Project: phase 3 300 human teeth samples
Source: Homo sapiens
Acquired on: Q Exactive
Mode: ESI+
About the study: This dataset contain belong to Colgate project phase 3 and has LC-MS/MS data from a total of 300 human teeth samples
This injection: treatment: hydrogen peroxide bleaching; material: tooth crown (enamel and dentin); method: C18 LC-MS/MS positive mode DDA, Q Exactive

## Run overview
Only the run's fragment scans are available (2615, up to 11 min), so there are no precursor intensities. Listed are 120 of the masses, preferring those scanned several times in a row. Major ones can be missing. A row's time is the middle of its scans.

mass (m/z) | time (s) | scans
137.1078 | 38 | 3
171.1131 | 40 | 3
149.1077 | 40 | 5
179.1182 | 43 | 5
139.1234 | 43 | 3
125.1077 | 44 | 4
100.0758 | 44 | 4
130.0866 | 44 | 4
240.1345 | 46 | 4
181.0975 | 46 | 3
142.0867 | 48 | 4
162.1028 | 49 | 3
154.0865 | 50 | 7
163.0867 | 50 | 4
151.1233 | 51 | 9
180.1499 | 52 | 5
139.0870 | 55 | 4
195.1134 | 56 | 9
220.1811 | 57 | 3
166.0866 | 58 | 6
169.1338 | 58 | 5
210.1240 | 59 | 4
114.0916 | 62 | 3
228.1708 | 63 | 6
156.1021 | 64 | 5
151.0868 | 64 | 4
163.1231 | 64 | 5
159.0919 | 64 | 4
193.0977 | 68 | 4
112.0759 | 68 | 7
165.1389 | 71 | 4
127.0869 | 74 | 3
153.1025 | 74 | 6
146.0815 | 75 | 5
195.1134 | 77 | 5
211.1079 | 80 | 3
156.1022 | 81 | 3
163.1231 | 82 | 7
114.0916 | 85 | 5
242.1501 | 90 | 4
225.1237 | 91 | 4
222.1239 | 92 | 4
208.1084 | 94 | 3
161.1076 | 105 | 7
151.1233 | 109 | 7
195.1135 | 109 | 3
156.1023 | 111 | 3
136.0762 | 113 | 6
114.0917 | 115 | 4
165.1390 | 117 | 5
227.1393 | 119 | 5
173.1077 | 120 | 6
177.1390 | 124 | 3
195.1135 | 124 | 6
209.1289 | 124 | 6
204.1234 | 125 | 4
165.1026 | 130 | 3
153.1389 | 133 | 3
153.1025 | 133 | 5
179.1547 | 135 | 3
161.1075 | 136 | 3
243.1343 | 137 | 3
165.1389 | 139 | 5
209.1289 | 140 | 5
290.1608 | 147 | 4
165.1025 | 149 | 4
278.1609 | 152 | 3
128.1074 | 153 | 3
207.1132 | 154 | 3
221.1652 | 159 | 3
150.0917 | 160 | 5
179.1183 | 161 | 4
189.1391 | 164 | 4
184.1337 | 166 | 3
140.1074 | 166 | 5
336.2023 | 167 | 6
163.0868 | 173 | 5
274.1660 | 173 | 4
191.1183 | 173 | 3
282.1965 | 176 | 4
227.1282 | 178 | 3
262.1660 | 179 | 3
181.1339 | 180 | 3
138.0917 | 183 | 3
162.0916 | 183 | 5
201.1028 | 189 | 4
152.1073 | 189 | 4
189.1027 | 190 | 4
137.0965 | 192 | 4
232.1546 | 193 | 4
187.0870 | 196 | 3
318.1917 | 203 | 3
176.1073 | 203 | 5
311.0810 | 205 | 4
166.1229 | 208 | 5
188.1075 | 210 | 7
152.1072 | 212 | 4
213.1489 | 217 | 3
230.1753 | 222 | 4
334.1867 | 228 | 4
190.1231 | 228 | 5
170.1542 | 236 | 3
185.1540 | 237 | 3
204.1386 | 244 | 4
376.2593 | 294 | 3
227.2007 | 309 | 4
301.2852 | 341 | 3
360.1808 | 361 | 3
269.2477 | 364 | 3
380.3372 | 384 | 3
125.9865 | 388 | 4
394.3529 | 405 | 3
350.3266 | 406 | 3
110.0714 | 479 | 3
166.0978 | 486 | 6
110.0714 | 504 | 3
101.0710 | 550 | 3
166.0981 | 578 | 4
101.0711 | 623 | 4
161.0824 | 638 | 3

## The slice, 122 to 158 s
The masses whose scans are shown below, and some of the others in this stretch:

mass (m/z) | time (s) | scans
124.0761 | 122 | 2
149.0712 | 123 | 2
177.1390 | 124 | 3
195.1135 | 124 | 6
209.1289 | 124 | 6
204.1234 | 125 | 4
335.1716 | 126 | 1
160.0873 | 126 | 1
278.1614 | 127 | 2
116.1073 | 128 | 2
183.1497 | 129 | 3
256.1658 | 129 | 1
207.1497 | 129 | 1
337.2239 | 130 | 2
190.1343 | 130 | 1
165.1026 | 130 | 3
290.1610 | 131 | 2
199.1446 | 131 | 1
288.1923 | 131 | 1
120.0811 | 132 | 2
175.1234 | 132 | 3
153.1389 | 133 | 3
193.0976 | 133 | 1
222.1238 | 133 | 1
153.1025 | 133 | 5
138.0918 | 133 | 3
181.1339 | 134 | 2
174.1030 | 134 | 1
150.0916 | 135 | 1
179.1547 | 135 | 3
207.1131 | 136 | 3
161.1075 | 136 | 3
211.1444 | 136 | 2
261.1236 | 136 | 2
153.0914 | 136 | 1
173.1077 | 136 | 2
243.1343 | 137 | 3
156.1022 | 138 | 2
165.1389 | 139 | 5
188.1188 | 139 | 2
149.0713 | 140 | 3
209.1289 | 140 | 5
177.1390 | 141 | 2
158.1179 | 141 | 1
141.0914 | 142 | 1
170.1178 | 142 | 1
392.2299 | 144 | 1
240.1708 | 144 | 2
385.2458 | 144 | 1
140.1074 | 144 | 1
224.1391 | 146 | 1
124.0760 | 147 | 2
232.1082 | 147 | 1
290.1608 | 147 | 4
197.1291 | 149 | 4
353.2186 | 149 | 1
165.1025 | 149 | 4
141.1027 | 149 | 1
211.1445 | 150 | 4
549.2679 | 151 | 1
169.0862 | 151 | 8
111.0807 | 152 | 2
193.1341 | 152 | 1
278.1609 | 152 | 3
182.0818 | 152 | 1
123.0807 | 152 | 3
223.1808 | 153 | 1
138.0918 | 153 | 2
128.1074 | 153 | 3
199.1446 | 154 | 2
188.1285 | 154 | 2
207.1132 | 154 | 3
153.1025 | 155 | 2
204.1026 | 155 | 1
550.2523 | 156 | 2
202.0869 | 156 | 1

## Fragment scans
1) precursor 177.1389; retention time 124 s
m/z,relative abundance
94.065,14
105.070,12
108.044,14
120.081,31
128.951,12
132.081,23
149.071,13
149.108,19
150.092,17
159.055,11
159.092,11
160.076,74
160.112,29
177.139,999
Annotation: Tentative composition C11H17N2+.

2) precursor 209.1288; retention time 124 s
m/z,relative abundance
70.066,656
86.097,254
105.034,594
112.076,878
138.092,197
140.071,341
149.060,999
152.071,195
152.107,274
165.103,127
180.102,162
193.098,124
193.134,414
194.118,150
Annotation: Composition C11H17N2O2+; not identified further. A better scan would help confirm this. Estimated probability 0.95.
Peak assignments: 193.098 C10H13N2O2+; 180.102 C10H14NO2+; 165.103 C9H13N2O+; 152.107 C9H14NO+; 152.071 C8H10NO2+; 149.060 C9H9O2+; 140.071 C7H10NO2+; 138.092 C8H12NO+; 112.076 C6H10NO+; 105.034 C7H5O+; 86.097 C5H12N+; 70.066 C4H8N+

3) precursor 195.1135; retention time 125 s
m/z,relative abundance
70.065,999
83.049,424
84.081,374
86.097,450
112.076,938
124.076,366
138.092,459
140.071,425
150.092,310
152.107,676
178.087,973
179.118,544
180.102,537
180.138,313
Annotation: Ion C10H15N2O2+, likely [M+H]+ of C10H14N2O2; structure open. Estimated probability 0.73.
Peak assignments: 178.087 C10H12NO2+; 152.107 C9H14NO+; 150.092 C9H12NO+; 140.071 C7H10NO2+; 138.092 C8H12NO+; 124.076 C7H10NO+; 112.076 C6H10NO+; 86.097 C5H12N+; 84.081 C5H10N+; 83.049 C5H7O+; 70.065 C4H8N+

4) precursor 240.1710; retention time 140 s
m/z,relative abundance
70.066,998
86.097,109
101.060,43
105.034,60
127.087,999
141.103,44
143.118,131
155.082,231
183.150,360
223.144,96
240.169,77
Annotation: Composition C12H22N3O2+; not identified further. Estimated probability 0.99.
Peak assignments: 240.169 precursor; 223.144 C12H19N2O2+; 183.150 C10H19N2O+; 155.082 C7H11N2O2+; 143.118 C7H15N2O+; 141.103 C7H13N2O+; 127.087 C6H11N2O+; 105.034 C7H5O+; 101.060 C5H9O2+; 86.097 C5H12N+; 70.066 C4H8N+

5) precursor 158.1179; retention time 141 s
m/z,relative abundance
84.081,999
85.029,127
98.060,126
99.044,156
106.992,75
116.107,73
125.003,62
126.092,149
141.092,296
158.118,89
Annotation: Composition C8H16NO2+; not identified further. Estimated probability 0.99.
Peak assignments: 158.118 precursor; 141.092 C8H13O2+; 126.092 C7H12NO+; 116.107 C6H14NO+; 99.044 C5H7O2+; 98.060 C5H8NO+; 85.029 C4H5O2+; 84.081 C5H10N+

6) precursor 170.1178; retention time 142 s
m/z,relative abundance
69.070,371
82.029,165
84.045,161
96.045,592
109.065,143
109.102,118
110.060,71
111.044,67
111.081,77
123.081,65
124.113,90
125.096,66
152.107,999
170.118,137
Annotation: Ion C9H16NO2+, likely [M+H]+ of C9H15NO2; structure open. Estimated probability 0.87.
Peak assignments: 170.118 precursor; 152.107 C9H14NO+; 125.096 C8H13O+; 124.113 C8H14N+; 123.081 C8H11O+; 111.081 C7H11O+; 111.044 C6H7O2+; 110.060 C6H8NO+; 109.102 C8H13+; 109.065 C7H9O+; 96.045 C5H6NO+; 84.045 C4H6NO+; 82.029 C4H4NO+; 69.070 C5H9+

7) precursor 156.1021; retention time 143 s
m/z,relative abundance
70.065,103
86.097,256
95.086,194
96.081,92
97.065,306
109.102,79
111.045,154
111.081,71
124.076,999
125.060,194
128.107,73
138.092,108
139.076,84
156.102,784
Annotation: Ion C8H14NO2+, likely [M+H]+ of C8H13NO2; structure open. Estimated probability 0.88.
Peak assignments: 156.102 precursor; 139.076 C8H11O2+; 138.092 C8H12NO+; 128.107 C7H14NO+; 125.060 C7H9O2+; 124.076 C7H10NO+; 111.081 C7H11O+; 111.045 C6H7O2+; 97.065 C6H9O+; 96.081 C6H10N+; 95.086 C7H11+; 86.097 C5H12N+; 70.065 C4H8N+

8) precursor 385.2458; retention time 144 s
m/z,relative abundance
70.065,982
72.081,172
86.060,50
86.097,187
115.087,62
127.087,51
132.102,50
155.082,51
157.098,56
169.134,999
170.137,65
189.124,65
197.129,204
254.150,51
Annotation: Ion C18H33N4O5+, likely [M+H]+ of C18H32N4O5; structure open. Estimated probability 0.99. Likely class: Polypeptides.
Peak assignments: 254.150 C12H20N3O3+; 197.129 C10H17N2O2+; 189.124 C8H17N2O3+; 169.134 C9H17N2O+; 157.098 C7H13N2O2+; 155.082 C7H11N2O2+; 132.102 C6H14NO2+; 127.087 C6H11N2O+; 115.087 C5H11N2O+; 86.097 C5H12N+; 86.060 C4H8NO+; 72.081 C4H10N+; 70.065 C4H8N+

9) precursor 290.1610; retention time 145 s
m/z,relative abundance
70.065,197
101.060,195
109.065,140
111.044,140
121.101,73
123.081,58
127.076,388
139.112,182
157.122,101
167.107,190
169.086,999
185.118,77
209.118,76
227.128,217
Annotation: Ion C13H24NO6+, likely [M+NH4]+ of C13H20O6; structure open. Estimated probability 0.91.
Peak assignments: 227.128 C12H19O4+; 209.118 C12H17O3+; 185.118 C10H17O3+; 169.086 C9H13O3+; 167.107 C10H15O2+; 157.122 C9H17O2+; 139.112 C9H15O+; 127.076 C7H11O2+; 123.081 C8H11O+; 121.101 C9H13+; 111.044 C6H7O2+; 109.065 C7H9O+; 101.060 C5H9O2+
Ranked candidates for C13H20O6 [M+NH4]+: 6,8-dioxotridecanedioic acid, O=C(O)CCCCC(=O)CC(=O)CCCCC(=O)O (0.05); CCC1CC(=O)OC(C)CC(=O)OC(C)CC(=O)O1 (0.03); CC(C)(CC(=O)CC(=O)CC(C)(C)C(=O)O)C(=O)O (in silico) (0.03); not listed (0.89)

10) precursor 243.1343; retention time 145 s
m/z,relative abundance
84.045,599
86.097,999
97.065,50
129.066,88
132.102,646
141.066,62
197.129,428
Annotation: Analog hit: Pyroglutamylvaline | CC(C)C(NC(=O)C1CCC(=O)N1)C(=O)O | [M+H]+ | delta +14.0157 | +CH2. Likely C11H18N2O4, observed as [M+H]+. Most simply one more CH2 (methylated form or homolog), position undetermined. Treat the relationship as a lead only.
Peak assignments: 197.129 C10H17N2O2+; 132.102 C6H14NO2+; 129.066 C5H9N2O2+; 86.097 C5H12N+; 84.045 C4H6NO+

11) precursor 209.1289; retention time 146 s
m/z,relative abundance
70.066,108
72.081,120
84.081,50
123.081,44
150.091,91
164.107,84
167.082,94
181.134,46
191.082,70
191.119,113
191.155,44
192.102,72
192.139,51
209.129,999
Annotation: Composition C11H17N2O2+; not identified further. Estimated probability 0.94.
Peak assignments: 209.129 precursor; 192.102 C11H14NO2+; 191.119 C11H15N2O+; 181.134 C10H17N2O+; 167.082 C8H11N2O2+; 164.107 C10H14NO+; 150.091 C9H12NO+; 123.081 C8H11O+; 84.081 C5H10N+; 72.081 C4H10N+; 70.066 C4H8N+

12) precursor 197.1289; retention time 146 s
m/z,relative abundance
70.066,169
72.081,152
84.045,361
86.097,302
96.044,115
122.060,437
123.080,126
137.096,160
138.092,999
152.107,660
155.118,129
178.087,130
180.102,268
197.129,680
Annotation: Composition C10H17N2O2+; not identified further. Estimated probability 0.91.
Peak assignments: 197.129 precursor; 180.102 C10H14NO2+; 155.118 C8H15N2O+; 152.107 C9H14NO+; 138.092 C8H12NO+; 137.096 C9H13O+; 123.080 C8H11O+; 122.060 C7H8NO+; 96.044 C5H6NO+; 86.097 C5H12N+; 84.045 C4H6NO+; 72.081 C4H10N+; 70.066 C4H8N+

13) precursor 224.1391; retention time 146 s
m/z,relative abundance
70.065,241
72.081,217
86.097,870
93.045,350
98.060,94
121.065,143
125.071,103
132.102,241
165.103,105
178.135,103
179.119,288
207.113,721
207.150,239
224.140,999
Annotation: Ion C11H18N3O2+, likely [M+H]+ of C11H17N3O2; structure open. Estimated probability 0.80.
Peak assignments: 224.140 precursor; 207.113 C11H15N2O2+; 179.119 C10H15N2O+; 178.135 C10H16N3+; 165.103 C9H13N2O+; 132.102 C6H14NO2+; 125.071 C6H9N2O+; 121.065 C8H9O+; 98.060 C5H8NO+; 93.045 C5H5N2+; 86.097 C5H12N+; 72.081 C4H10N+; 70.065 C4H8N+

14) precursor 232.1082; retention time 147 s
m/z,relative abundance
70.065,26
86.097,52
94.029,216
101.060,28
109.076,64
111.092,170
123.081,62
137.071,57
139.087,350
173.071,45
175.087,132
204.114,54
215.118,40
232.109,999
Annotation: Ion C12H14N3O2+, likely [M+H]+ of C12H13N3O2; structure open. Estimated probability 0.97.
Peak assignments: 232.109 precursor; 204.114 C11H14N3O+; 175.087 C10H11N2O+; 173.071 C10H9N2O+; 139.087 C7H11N2O+; 137.071 C7H9N2O+; 123.081 C8H11O+; 111.092 C6H11N2+; 109.076 C6H9N2+; 101.060 C5H9O2+; 94.029 C5H4NO+; 70.065 C4H8N+

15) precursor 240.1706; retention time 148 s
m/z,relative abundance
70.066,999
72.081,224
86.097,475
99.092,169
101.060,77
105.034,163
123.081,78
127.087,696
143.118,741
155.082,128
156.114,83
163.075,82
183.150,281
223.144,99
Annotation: Composition C12H22N3O2+; not identified further. Estimated probability 0.98. Likely class: Carboxylic acids and derivatives.
Peak assignments: 223.144 C12H19N2O2+; 183.150 C10H19N2O+; 156.114 C7H14N3O+; 155.082 C7H11N2O2+; 143.118 C7H15N2O+; 127.087 C6H11N2O+; 123.081 C8H11O+; 105.034 C7H5O+; 101.060 C5H9O2+; 99.092 C5H11N2+; 86.097 C5H12N+; 72.081 C4H10N+; 70.066 C4H8N+

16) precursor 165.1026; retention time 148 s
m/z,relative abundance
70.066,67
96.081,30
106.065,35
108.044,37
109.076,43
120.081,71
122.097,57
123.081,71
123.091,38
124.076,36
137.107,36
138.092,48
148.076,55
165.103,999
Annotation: Composition C9H13N2O+; not identified further. Estimated probability 1.00.
Peak assignments: 165.103 precursor; 148.076 C9H10NO+; 138.092 C8H12NO+; 137.107 C8H13N2+; 124.076 C7H10NO+; 123.091 C7H11N2+; 123.081 C8H11O+; 122.097 C8H12N+; 120.081 C8H10N+; 109.076 C6H9N2+; 108.044 C6H6NO+; 106.065 C7H8N+; 96.081 C6H10N+; 70.066 C4H8N+

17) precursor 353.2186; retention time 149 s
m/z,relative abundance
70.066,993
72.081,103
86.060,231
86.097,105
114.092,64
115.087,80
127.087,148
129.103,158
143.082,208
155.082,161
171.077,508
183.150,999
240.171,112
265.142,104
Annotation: Ion C17H29N4O4+, likely [M+H]+ of C17H28N4O4; structure open. Estimated probability 0.99. Likely class: Carboxylic acids and derivatives.
Peak assignments: 265.142 C13H19N3O3+•; 240.171 C12H22N3O2+; 183.150 C10H19N2O+; 171.077 C7H11N2O3+; 155.082 C7H11N2O2+; 143.082 C6H11N2O2+; 129.103 C6H13N2O+; 127.087 C6H11N2O+; 115.087 C5H11N2O+; 114.092 C6H12NO+; 86.097 C5H12N+; 86.060 C4H8NO+; 72.081 C4H10N+; 70.066 C4H8N+

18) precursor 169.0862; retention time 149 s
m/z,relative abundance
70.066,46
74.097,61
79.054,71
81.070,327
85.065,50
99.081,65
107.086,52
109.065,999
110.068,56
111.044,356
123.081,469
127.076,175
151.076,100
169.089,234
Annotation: Composition C9H13O3+; not identified further. Estimated probability 1.00.
Peak assignments: 151.076 C9H11O2+; 127.076 C7H11O2+; 123.081 C8H11O+; 111.044 C6H7O2+; 109.065 C7H9O+; 107.086 C8H11+; 99.081 C6H11O+; 85.065 C5H9O+; 81.070 C6H9+; 79.054 C6H7+

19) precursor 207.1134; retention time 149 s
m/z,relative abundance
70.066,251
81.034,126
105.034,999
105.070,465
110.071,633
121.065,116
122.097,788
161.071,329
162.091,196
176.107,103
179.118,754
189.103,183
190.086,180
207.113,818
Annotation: Tentative composition C11H15N2O2+. Estimated probability 0.88.
Peak assignments: 207.113 precursor; 190.086 C11H12NO2+; 189.103 C11H13N2O+; 179.118 C10H15N2O+; 162.091 C10H12NO+; 161.071 C9H9N2O+; 122.097 C8H12N+; 121.065 C8H9O+; 105.070 C8H9+; 105.034 C7H5O+; 81.034 C5H5O+; 70.066 C4H8N+

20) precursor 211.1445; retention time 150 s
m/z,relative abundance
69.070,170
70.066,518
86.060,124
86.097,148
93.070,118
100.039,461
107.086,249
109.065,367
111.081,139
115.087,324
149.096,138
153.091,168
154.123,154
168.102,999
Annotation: Tentative composition C11H19N2O2+. Estimated probability 0.76.
Peak assignments: 168.102 C9H14NO2+; 154.123 C9H16NO+; 153.091 C9H13O2+; 149.096 C10H13O+; 115.087 C5H11N2O+; 111.081 C7H11O+; 109.065 C7H9O+; 107.086 C8H11+; 100.039 C4H6NO2+; 93.070 C7H9+; 86.097 C5H12N+; 86.060 C4H8NO+; 70.066 C4H8N+; 69.070 C5H9+

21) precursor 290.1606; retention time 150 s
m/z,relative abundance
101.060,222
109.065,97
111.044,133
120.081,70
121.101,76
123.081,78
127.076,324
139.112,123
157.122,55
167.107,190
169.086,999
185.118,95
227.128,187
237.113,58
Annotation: Composition C13H24NO6+; not identified further. Estimated probability 0.99.
Peak assignments: 237.113 C13H17O4+; 227.128 C12H19O4+; 185.118 C10H17O3+; 169.086 C9H13O3+; 167.107 C10H15O2+; 157.122 C9H17O2+; 139.112 C9H15O+; 127.076 C7H11O2+; 123.081 C8H11O+; 121.101 C9H13+; 111.044 C6H7O2+; 109.065 C7H9O+; 101.060 C5H9O2+

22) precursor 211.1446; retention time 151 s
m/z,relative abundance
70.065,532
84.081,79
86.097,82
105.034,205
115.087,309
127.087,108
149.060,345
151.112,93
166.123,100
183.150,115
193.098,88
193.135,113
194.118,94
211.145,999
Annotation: Ion C11H19N2O2+, likely [M+H]+ of C11H18N2O2; structure open. Estimated probability 0.84.
Peak assignments: 211.145 precursor; 194.118 C11H16NO2+; 183.150 C10H19N2O+; 166.123 C10H16NO+; 151.112 C10H15O+; 127.087 C6H11N2O+; 115.087 C5H11N2O+; 105.034 C7H5O+; 86.097 C5H12N+; 84.081 C5H10N+; 70.065 C4H8N+
Ranked candidates for C11H18N2O2 [M+H]+: Cyclo(proline-leucine), CC(C)CC1NC(=O)C2CCCN2C1=O (0.29); not listed (0.71)

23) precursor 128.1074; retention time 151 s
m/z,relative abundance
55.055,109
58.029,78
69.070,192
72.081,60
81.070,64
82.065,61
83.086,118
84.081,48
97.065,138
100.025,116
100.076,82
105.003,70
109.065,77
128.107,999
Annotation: Composition C7H14NO+; not identified further. Estimated probability 1.00.
Peak assignments: 128.107 precursor; 100.076 C5H10NO+; 97.065 C6H9O+; 84.081 C5H10N+; 83.086 C6H11+; 82.065 C5H8N+; 81.070 C6H9+; 72.081 C4H10N+; 69.070 C5H9+; 58.029 C2H4NO+; 55.055 C4H7+

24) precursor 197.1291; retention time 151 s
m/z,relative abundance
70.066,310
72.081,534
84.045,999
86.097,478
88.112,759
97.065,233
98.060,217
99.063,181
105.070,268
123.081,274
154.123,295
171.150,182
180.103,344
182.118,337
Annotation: Tentative composition C10H17N2O2+. Estimated probability 0.88.
Peak assignments: 180.103 C10H14NO2+; 154.123 C9H16NO+; 123.081 C8H11O+; 105.070 C8H9+; 98.060 C5H8NO+; 97.065 C6H9O+; 88.112 C5H14N+; 86.097 C5H12N+; 84.045 C4H6NO+; 72.081 C4H10N+; 70.066 C4H8N+

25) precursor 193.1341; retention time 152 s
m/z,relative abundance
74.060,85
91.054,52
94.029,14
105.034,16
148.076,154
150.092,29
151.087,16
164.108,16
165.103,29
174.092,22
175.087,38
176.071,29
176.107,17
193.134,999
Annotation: Tentative composition C11H17N2O+. Estimated probability 0.67.
Peak assignments: 193.134 precursor; 176.107 C11H14NO+; 165.103 C9H13N2O+; 164.108 C10H14NO+; 151.087 C8H11N2O+; 150.092 C9H12NO+; 148.076 C9H10NO+; 105.034 C7H5O+; 94.029 C5H4NO+; 91.054 C7H7+; 74.060 C3H8NO+

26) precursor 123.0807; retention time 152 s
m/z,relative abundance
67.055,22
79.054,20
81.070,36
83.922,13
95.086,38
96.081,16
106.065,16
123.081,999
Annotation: Ion C8H11O+, likely [M+H]+ of C8H10O; structure open. Estimated probability 0.97.
Peak assignments: 123.081 precursor; 95.086 C7H11+; 81.070 C6H9+; 79.054 C6H7+; 67.055 C5H7+

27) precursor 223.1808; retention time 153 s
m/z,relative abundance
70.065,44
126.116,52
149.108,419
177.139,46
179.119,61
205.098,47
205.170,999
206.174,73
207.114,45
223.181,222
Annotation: Ion C13H23N2O+, likely [M+H]+ of C13H22N2O; structure open. Estimated probability 0.75.
Peak assignments: 223.181 precursor; 205.170 C13H21N2+; 179.119 C10H15N2O+; 177.139 C11H17N2+; 149.108 C9H13N2+; 70.065 C4H8N+

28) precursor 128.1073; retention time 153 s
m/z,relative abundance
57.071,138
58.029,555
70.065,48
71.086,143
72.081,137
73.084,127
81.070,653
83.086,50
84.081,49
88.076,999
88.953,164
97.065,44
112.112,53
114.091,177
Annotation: Composition C7H14NO+; not identified further. Estimated probability 0.96.
Peak assignments: 114.091 C6H12NO+; 97.065 C6H9O+; 88.076 C4H10NO+; 84.081 C5H10N+; 83.086 C6H11+; 81.070 C6H9+; 72.081 C4H10N+; 71.086 C5H11+; 70.065 C4H8N+; 58.029 C2H4NO+; 57.071 C4H9+

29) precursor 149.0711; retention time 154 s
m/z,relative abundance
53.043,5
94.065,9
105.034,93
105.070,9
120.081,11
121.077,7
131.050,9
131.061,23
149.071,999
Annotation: Ion C8H9N2O+, likely [M+H]+ of C8H8N2O; structure open. Estimated probability 0.78.
Peak assignments: 149.071 precursor; 131.061 C8H7N2+; 121.077 C7H9N2+; 105.034 C7H5O+; 94.065 C6H8N+

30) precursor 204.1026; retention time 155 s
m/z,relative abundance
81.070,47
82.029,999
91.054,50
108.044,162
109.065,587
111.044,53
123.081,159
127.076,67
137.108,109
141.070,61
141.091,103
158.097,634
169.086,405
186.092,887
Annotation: Composition C12H14NO2+; not identified further. Estimated probability 0.92.
Peak assignments: 186.092 C12H12NO+; 158.097 C11H12N+; 141.070 C11H9+; 127.076 C7H11O2+; 123.081 C8H11O+; 111.044 C6H7O2+; 109.065 C7H9O+; 108.044 C6H6NO+; 91.054 C7H7+; 82.029 C4H4NO+; 81.070 C6H9+

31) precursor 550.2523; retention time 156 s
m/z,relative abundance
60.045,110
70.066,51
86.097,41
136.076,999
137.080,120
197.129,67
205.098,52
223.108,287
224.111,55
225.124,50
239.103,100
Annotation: Composition C25H36N5O9+; not identified further. Estimated probability 0.99. Likely class: Polypeptides.
Peak assignments: 239.103 C11H15N2O4+; 225.124 C11H17N2O3+; 223.108 C11H15N2O3+; 205.098 C11H13N2O2+; 197.129 C10H17N2O2+; 136.076 C8H10NO+; 86.097 C5H12N+; 70.066 C4H8N+; 60.045 C2H6NO+

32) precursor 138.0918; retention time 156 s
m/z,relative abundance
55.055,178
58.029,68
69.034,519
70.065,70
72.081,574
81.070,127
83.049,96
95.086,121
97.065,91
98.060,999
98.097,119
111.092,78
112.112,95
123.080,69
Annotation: Composition C8H12NO+; not identified further. Estimated probability 0.97.
Peak assignments: 98.060 C5H8NO+; 97.065 C6H9O+; 95.086 C7H11+; 83.049 C5H7O+; 81.070 C6H9+; 72.081 C4H10N+; 70.065 C4H8N+; 69.034 C4H5O+; 58.029 C2H4NO+; 55.055 C4H7+

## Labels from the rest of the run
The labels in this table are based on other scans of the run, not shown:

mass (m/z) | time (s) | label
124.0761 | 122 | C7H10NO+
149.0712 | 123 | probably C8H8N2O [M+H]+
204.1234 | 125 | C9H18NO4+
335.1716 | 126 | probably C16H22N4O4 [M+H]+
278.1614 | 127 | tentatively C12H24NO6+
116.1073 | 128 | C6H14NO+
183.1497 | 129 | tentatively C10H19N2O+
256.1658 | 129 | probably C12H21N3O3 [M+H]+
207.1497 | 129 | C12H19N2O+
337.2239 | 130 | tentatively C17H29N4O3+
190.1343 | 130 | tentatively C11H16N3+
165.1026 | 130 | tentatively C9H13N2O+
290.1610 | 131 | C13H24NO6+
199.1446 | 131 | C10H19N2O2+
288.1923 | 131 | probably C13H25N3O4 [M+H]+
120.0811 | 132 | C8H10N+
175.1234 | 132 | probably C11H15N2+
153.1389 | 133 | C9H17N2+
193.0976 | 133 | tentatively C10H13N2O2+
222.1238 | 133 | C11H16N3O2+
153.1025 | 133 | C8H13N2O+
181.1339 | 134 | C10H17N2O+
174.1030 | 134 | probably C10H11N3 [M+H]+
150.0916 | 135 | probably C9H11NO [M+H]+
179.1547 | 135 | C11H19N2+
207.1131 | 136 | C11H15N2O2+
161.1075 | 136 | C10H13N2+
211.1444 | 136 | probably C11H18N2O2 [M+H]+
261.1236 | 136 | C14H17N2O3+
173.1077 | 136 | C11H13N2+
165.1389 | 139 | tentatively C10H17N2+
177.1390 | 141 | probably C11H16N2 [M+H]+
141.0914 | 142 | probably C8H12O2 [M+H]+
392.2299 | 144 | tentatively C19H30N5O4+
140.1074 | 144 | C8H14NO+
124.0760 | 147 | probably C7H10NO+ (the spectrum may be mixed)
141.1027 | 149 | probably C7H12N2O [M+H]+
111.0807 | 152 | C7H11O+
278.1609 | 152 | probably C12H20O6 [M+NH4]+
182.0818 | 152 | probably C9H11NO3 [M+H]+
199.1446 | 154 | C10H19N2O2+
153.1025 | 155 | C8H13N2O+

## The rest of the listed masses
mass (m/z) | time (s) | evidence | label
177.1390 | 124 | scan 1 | tentatively C11H17N2+
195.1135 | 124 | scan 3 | probably C10H14N2O2 [M+H]+
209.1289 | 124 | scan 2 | probably C11H17N2O2+
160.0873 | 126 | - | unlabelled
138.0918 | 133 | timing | probably [M+H-H2O]+ of the molecule that gives 156.1022 (C8H13NO2)
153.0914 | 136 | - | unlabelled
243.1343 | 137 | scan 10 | probably C11H18N2O4 [M+H]+
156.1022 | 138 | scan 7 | probably C8H13NO2 [M+H]+
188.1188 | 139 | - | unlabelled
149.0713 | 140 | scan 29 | probably C8H8N2O [M+H]+
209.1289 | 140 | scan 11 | C11H17N2O2+
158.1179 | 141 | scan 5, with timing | probably [M+NH4]+ of the molecule that gives 141.0914 (C8H12O2)
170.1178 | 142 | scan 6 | probably C9H15NO2 [M+H]+
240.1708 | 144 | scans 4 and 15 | C12H22N3O2+
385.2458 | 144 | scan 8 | probably C18H32N4O5 [M+H]+
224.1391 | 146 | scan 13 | probably C11H17N3O2 [M+H]+
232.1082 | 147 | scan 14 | probably C12H13N3O2 [M+H]+
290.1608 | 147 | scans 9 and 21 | probably C13H20O6 [M+NH4]+
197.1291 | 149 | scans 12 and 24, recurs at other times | C10H17N2O2+ (perhaps background, or a peak's tail)
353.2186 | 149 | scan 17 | probably C17H28N4O4 [M+H]+
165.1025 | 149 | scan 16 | C9H13N2O+
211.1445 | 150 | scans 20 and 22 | probably C11H18N2O2 [M+H]+
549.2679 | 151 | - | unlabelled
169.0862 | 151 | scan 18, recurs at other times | C9H13O3+ (perhaps background, or a peak's tail)
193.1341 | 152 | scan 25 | tentatively C11H17N2O+
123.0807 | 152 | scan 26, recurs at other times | probably C8H10O [M+H]+ (perhaps background, or a peak's tail)
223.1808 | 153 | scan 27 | probably C13H22N2O [M+H]+
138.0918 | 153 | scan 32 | C8H12NO+
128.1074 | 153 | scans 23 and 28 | C7H14NO+
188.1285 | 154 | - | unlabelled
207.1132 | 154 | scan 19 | tentatively C11H15N2O2+
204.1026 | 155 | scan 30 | C12H14NO2+
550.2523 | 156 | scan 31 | C25H36N5O9+
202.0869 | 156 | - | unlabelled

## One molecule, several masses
- At 138 s, 2 masses probably come from one molecule, C8H13NO2: 156.1022 [M+H]+ and 138.0918 [M+H-H2O]+.
- At 142 s, 2 masses probably come from one molecule, C8H12O2: 141.0914 [M+H]+ and 158.1179 [M+NH4]+.